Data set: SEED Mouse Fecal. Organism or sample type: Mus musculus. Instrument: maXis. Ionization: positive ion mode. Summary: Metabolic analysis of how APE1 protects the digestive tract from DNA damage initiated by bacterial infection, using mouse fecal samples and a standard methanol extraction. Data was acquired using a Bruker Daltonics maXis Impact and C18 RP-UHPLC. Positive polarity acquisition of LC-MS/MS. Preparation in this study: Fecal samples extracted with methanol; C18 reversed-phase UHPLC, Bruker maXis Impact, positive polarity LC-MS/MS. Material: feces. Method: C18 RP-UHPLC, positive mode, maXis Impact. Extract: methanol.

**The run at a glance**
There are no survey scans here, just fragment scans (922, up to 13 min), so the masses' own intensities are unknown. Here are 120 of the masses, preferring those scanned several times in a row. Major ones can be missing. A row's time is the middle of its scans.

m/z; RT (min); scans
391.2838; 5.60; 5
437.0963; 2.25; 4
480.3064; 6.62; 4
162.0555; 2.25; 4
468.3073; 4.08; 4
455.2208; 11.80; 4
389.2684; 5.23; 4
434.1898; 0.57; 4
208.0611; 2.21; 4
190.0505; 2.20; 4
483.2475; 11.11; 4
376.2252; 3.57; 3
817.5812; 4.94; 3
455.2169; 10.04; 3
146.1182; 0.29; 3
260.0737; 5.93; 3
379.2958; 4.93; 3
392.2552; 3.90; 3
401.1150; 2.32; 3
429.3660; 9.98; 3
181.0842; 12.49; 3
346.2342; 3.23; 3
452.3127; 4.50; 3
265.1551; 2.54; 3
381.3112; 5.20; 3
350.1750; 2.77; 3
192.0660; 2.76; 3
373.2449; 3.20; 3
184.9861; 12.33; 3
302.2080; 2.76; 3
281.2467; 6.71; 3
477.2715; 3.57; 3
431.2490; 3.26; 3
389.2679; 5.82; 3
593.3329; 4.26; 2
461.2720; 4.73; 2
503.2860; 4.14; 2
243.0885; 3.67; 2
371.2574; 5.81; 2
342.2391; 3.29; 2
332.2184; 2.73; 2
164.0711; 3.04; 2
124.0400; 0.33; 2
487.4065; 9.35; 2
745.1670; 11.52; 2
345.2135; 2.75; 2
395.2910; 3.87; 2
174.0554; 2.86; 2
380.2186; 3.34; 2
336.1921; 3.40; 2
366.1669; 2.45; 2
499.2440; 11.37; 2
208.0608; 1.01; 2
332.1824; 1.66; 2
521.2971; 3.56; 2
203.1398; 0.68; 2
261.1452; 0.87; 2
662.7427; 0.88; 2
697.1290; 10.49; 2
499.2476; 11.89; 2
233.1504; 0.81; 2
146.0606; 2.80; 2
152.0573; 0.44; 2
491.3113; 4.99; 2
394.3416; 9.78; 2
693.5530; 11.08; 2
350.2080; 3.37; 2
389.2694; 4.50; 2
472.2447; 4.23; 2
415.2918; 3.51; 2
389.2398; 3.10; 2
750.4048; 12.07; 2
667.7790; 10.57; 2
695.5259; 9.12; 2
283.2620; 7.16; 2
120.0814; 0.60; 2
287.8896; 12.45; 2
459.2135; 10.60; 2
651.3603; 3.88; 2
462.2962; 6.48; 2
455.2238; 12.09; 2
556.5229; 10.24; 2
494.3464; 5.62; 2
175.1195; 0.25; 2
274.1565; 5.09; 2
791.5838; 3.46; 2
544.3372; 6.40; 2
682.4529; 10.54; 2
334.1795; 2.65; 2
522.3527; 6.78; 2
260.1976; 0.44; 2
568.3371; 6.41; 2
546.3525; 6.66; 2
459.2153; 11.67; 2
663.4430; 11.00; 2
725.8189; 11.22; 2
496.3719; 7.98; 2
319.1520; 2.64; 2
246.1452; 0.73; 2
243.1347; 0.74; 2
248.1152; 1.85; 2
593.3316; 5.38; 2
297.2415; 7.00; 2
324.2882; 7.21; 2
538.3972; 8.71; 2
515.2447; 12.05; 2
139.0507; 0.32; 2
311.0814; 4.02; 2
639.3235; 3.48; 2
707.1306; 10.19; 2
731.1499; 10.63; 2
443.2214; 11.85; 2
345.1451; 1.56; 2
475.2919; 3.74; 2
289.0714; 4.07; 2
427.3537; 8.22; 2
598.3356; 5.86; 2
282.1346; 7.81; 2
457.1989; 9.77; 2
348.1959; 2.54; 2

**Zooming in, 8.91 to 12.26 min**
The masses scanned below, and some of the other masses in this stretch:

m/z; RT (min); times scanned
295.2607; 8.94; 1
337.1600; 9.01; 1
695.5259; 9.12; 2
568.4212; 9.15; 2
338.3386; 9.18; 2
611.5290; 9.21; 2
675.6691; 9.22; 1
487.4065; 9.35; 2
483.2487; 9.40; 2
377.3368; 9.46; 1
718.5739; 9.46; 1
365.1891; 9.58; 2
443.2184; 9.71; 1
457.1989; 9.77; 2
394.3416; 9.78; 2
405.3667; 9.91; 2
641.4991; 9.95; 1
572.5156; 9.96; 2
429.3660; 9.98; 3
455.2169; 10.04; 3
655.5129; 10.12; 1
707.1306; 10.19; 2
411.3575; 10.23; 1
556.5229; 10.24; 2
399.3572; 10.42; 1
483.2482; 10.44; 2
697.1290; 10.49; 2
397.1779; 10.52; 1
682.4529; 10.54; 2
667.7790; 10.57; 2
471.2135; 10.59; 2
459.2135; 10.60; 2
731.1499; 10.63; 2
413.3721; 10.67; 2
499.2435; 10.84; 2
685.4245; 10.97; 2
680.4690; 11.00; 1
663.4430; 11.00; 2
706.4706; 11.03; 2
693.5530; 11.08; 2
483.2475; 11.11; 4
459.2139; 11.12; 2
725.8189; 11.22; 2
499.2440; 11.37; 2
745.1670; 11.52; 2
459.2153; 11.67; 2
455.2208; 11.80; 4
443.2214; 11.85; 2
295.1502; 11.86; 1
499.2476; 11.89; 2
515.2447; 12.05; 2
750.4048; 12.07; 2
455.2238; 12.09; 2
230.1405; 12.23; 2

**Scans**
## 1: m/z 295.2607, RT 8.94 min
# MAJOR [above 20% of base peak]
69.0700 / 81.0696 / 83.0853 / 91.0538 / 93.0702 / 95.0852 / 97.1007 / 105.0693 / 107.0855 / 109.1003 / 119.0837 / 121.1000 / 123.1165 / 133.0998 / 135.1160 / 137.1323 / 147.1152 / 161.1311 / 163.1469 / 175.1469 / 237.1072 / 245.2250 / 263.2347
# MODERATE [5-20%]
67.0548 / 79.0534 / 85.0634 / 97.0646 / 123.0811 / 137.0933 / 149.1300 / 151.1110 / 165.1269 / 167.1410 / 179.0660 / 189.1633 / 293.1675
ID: The ion is C19H35O2+. Class: Fatty Acyls.
Peak assignments: m/z 263.2347 C18H31O+ (loss of CH4O); m/z 245.2250 C18H29+; m/z 165.1269 C11H17O+; m/z 163.1469 C12H19+; m/z 161.1311 C12H17+; m/z 151.1110 C10H15O+; m/z 147.1152 C11H15+; m/z 137.1323 C10H17+; m/z 135.1160 C10H15+; m/z 133.0998 C10H13+; m/z 123.1165 C9H15+; m/z 123.0811 C8H11O+; m/z 121.1000 C9H13+; m/z 109.1003 C8H13+; m/z 107.0855 C8H11+; m/z 105.0693 C8H9+; m/z 97.1007 C7H13+; m/z 97.0646 C6H9O+; m/z 95.0852 C7H11+; m/z 93.0702 C7H9+; m/z 91.0538 C7H7+; m/z 85.0634 C5H9O+; m/z 83.0853 C6H11+; m/z 81.0696 C6H9+; m/z 79.0534 C6H7+; m/z 69.0700 C5H9+; m/z 67.0548 C5H7+

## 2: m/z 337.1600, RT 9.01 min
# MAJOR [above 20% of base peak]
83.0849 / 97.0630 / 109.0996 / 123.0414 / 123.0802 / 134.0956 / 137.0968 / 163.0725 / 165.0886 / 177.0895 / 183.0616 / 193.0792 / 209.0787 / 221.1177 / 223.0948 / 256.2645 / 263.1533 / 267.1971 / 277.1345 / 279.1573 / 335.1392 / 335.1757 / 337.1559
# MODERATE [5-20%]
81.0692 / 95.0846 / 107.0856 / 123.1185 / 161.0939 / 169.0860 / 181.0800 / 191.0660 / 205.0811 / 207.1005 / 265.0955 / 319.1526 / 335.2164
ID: Mass differences fit H2O to 319.1526. By mass alone: 123.1185 C9H15+, 83.0849 C6H11+.

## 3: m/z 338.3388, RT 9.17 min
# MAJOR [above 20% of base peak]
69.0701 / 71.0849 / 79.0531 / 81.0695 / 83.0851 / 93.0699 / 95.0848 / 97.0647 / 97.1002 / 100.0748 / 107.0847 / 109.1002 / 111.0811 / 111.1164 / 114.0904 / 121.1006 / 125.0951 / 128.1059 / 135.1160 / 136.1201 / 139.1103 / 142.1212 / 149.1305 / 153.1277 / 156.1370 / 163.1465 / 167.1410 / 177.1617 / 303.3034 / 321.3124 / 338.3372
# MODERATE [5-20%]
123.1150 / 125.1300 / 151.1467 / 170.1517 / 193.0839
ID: FA 22:1 amide, C22H43NO, [M+H]+ (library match). (fatty acid amide).
Peak assignments: m/z 321.3124 C22H41O+ (loss of NH3); m/z 303.3034 C22H39+ (loss of H2O + NH3); m/z 163.1465 C12H19+; m/z 156.1370 C9H18NO+; m/z 153.1277 C10H17O+; m/z 151.1467 C11H19+; m/z 142.1212 C8H16NO+; m/z 139.1103 C9H15O+; m/z 135.1160 C10H15+; m/z 128.1059 C7H14NO+; m/z 125.0951 C8H13O+; m/z 121.1006 C9H13+; m/z 114.0904 C6H12NO+; m/z 111.1164 C8H15+; m/z 111.0811 C7H11O+; m/z 109.1002 C8H13+; m/z 107.0847 C8H11+; m/z 100.0748 C5H10NO+; m/z 97.1002 C7H13+; m/z 97.0647 C6H9O+; m/z 95.0848 C7H11+; m/z 93.0699 C7H9+; m/z 83.0851 C6H11+; m/z 81.0695 C6H9+; m/z 71.0849 C5H11+; m/z 69.0701 C5H9+

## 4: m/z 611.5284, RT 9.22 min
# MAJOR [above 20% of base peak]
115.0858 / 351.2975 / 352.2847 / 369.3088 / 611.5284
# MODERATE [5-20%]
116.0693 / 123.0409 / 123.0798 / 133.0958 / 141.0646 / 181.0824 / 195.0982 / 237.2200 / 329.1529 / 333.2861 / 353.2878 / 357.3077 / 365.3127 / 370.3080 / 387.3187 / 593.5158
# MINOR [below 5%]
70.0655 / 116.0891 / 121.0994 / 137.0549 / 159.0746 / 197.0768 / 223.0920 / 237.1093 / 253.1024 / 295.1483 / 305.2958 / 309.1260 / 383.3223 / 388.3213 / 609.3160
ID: Ranked ion formulas (unconfirmed): C36H71N2O5+, score 0.16. By mass alone: 133.0958 C5H13N2O2+, 116.0693 C5H10NO2+, 115.0858 C5H11N2O+.

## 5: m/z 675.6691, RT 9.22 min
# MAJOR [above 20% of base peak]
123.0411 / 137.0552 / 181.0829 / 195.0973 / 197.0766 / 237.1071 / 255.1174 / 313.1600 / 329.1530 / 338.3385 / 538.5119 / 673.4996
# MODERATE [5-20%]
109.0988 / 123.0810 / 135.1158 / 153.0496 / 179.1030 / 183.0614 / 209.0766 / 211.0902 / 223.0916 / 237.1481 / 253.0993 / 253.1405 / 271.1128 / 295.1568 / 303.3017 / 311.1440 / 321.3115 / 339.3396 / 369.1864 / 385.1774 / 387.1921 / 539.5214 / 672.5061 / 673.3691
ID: Comes out with scan 3, and the two masses fit one molecule, C22H43NO, as [M+H]+ there and [2M+H]+ here. That would make the ion C44H87N2O2+.

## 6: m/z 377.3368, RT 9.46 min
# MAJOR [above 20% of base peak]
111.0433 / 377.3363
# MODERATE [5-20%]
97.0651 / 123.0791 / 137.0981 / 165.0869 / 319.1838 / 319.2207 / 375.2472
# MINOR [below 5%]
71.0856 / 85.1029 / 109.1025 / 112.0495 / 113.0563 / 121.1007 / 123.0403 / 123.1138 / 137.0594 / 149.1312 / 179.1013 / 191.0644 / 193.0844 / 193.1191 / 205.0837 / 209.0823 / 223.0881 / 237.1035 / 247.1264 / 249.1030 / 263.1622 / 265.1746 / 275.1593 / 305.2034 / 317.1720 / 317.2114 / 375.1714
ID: Ranked ion formulas (unconfirmed): C25H45O2+, score 0.10. By mass alone: 137.0981 C9H13O+, 109.1025 C8H13+, 85.1029 C6H13+, 71.0856 C5H11+.

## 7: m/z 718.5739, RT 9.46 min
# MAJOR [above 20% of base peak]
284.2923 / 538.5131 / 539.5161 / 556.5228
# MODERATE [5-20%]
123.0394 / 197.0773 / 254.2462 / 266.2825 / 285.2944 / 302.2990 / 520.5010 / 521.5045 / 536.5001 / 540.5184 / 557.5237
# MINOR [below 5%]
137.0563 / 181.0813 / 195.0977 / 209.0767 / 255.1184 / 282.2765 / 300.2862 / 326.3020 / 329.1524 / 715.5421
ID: Mass differences fit C6H10O5 to 556.5228, C6H12O6 to 538.5131.

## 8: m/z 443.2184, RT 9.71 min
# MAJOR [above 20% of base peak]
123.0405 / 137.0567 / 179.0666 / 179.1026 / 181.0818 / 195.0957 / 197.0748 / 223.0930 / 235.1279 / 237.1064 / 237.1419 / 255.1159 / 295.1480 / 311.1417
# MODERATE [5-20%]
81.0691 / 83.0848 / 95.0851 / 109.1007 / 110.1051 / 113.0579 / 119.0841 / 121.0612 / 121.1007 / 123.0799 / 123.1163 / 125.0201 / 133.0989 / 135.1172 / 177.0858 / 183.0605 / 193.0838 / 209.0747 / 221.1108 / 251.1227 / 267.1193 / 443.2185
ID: Ranked ion formulas (unconfirmed): C24H31N2O6+, score 0.14. By mass alone: 83.0848 C6H11+.

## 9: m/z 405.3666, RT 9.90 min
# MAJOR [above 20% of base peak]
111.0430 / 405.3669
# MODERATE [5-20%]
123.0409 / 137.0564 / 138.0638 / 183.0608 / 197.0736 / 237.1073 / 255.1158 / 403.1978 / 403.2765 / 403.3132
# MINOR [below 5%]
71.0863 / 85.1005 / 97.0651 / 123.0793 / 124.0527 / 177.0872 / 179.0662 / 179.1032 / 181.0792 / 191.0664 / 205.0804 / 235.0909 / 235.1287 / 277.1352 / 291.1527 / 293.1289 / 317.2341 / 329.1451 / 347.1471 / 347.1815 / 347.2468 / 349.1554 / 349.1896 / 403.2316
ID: By mass alone: 85.1005 C6H13+, 71.0863 C5H11+.

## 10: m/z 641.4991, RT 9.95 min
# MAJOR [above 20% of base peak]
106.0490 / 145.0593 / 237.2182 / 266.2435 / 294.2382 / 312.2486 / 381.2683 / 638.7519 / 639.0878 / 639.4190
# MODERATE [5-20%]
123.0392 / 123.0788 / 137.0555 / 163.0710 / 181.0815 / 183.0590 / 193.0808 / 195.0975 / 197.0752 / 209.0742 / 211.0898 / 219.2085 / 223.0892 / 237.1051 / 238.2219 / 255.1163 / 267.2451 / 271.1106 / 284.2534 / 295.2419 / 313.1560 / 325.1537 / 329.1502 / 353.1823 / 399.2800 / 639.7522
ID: By mass alone: 145.0593 C5H9N2O3+, 106.0490 C3H8NO3+.

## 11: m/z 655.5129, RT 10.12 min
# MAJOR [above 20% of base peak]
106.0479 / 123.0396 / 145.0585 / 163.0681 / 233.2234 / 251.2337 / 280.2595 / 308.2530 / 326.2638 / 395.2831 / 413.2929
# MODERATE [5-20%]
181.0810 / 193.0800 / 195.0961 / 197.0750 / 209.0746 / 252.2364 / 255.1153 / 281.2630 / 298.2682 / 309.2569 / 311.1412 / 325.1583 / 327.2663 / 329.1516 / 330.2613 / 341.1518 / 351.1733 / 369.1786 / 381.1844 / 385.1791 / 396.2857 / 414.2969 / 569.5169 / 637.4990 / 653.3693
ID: Mass differences fit H2O to 637.4990.

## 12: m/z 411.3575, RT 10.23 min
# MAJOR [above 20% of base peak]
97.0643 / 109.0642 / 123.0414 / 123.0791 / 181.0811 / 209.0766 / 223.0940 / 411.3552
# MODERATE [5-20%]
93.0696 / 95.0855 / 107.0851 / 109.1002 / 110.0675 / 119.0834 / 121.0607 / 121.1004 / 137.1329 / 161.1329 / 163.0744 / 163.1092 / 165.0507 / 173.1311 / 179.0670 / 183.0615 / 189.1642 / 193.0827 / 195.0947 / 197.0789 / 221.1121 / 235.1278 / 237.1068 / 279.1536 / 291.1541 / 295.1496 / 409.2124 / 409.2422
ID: Best ion formula, uncertain: C29H47O+. This spectrum alone may not be enough to confirm it. Much of the strong signal is not assigned to this ion.

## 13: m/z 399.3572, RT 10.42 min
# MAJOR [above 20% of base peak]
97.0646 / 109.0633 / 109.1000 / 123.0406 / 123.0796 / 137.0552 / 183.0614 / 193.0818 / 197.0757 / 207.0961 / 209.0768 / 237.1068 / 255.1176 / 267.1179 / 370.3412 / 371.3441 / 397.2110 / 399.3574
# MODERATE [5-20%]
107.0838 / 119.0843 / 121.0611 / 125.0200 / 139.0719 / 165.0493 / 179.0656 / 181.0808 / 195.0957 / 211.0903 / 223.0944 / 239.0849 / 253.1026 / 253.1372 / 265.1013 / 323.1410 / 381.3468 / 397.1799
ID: Ranked ion formulas (unconfirmed): C23H47N2O3+, score 0.45. Mass differences fit H2O to 381.3468.

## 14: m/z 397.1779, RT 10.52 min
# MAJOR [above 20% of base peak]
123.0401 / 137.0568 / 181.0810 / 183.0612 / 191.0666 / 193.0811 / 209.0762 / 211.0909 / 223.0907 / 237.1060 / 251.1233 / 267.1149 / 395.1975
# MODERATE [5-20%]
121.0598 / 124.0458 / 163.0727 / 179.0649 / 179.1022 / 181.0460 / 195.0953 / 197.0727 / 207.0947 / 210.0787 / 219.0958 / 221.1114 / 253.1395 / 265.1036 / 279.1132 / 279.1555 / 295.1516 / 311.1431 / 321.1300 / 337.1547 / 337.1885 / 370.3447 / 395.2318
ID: Ranked ion formulas (unconfirmed): C19H29N2O5S+, score 0.09. Mass differences fit C2H4O2 to 337.1547, C6H10O4 to 251.1233.

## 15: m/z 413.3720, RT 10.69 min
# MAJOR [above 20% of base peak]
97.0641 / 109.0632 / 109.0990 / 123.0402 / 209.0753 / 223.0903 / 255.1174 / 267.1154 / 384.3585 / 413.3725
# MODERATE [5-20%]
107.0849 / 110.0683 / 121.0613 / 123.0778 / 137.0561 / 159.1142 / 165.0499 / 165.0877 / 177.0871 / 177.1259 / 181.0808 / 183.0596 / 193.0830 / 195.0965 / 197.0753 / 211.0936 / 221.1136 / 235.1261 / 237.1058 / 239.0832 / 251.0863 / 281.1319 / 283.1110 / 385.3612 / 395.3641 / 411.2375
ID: Best ion formula, uncertain: C24H49N2O3+. This spectrum alone may not be enough to confirm it. Much of the strong signal is not assigned to this ion.

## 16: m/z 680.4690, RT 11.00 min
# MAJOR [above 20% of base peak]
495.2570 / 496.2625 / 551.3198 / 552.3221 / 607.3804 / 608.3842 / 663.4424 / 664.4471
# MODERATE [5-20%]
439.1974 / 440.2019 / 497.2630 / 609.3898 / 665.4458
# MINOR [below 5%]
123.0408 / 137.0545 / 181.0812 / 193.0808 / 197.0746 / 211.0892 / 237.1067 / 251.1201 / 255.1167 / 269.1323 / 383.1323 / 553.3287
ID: Best ion formula, uncertain: C42H67NO4P+.

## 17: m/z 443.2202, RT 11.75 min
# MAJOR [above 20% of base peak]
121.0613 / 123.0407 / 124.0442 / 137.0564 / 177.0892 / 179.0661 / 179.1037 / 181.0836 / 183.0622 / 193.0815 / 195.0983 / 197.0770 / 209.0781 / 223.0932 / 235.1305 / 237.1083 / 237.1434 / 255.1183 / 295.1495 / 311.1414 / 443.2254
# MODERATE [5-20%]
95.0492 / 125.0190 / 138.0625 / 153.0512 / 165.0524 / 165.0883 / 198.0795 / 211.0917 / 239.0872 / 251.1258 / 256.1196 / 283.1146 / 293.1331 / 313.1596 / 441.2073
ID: Ranked ion formulas (unconfirmed): C21H35N2O6S+, score 0.08.

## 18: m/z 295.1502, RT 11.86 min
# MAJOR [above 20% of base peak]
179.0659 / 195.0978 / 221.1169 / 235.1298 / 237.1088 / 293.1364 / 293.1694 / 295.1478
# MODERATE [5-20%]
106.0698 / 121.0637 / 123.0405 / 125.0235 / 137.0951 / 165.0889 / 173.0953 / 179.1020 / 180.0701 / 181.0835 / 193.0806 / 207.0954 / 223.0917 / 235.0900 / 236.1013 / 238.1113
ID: Best ion formula, uncertain: C14H24NaO5+.
Peak assignments: m/z 237.1088 C11H18NaO4+ (loss of C3H6O); m/z 235.1298 C12H20NaO3+ (loss of C2H4O2); m/z 195.0978 C9H16NaO3+; m/z 181.0835 C8H14NaO3+; m/z 165.0889 C8H14NaO2+; m/z 125.0235 C6H5O3+; m/z 123.0405 C5H8NaO2+
Possible structures for C14H24O5 [M+Na]+ (probability): 1,2-bis[(4S)-2,2-dimethyl-1,3-dioxolan-4-yl]but-3-en-2-ol, C=CC(O)(CC1COC(C)(C)O1)C1COC(C)(C)O1 16%; none of these 84%

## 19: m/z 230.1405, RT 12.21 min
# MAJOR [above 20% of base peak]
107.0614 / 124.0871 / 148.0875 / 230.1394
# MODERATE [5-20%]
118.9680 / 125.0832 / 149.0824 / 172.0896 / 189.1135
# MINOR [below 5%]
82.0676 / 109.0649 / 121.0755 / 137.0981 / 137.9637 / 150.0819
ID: The ion is C12H16N5+. Class: Diazines.
Peak assignments: m/z 230.1394 C12H16N5+ precursor; m/z 189.1135 C10H13N4+ (loss of C2H3N); m/z 149.0824 C7H9N4+ (loss of C5H7N); m/z 148.0875 C8H10N3+ (loss of C4H6N2); m/z 125.0832 C5H9N4+; m/z 124.0871 C6H10N3+; m/z 121.0755 C7H9N2+; m/z 107.0614 C6H7N2+

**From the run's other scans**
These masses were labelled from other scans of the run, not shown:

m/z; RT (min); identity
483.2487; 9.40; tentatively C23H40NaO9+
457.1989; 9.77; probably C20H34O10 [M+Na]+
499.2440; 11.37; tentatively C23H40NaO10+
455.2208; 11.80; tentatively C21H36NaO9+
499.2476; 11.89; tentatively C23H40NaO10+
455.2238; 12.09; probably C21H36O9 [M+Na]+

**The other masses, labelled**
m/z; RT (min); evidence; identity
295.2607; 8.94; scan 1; C19H35O2+
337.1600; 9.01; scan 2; not assigned
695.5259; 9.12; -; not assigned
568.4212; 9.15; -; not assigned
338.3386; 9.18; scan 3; putatively FA 22:1 amide, C22H43NO [M+H]+, usually a lab contaminant
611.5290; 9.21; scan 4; not assigned
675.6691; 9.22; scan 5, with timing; probably [2M+H]+ of the molecule that gives 338.3386 (putatively FA 22:1 amide), usually a lab contaminant
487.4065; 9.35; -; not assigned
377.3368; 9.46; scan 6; not assigned
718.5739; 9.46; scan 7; not assigned
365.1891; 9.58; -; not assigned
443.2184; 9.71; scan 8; not assigned
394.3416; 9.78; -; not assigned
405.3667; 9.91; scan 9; not assigned
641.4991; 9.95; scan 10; not assigned
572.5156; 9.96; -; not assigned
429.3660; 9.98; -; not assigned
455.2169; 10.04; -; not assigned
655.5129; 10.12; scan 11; not assigned
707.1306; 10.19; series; likely a PEG-type polymer or detergent, one of a series with steps of C2H4O
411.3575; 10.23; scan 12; tentatively C29H47O+ (the spectrum may be mixed)
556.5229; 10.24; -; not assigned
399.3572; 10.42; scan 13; not assigned
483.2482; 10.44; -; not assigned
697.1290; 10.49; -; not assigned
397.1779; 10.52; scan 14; not assigned
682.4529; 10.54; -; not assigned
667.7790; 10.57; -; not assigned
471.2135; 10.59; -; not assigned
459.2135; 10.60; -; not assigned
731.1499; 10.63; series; likely a PEG-type polymer or detergent, one of a series with steps of C2H4O
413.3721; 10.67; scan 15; tentatively C24H49N2O3+ (the spectrum may be mixed)
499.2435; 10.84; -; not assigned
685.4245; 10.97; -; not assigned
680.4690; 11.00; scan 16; tentatively C42H67NO4P+
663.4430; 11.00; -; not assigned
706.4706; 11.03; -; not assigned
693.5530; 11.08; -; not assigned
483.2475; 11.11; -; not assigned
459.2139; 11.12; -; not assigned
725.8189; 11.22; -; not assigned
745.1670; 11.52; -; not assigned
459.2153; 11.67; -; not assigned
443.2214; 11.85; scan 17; not assigned
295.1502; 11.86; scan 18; tentatively C14H24NaO5+
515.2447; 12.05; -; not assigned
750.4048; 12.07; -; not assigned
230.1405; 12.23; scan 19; C12H16N5+

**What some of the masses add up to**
- At 9.18 min, 2 masses probably come from one molecule, putatively FA 22:1 amide (C22H43NO), usually a lab contaminant: 338.3386 [M+H]+ and 675.6691 [2M+H]+.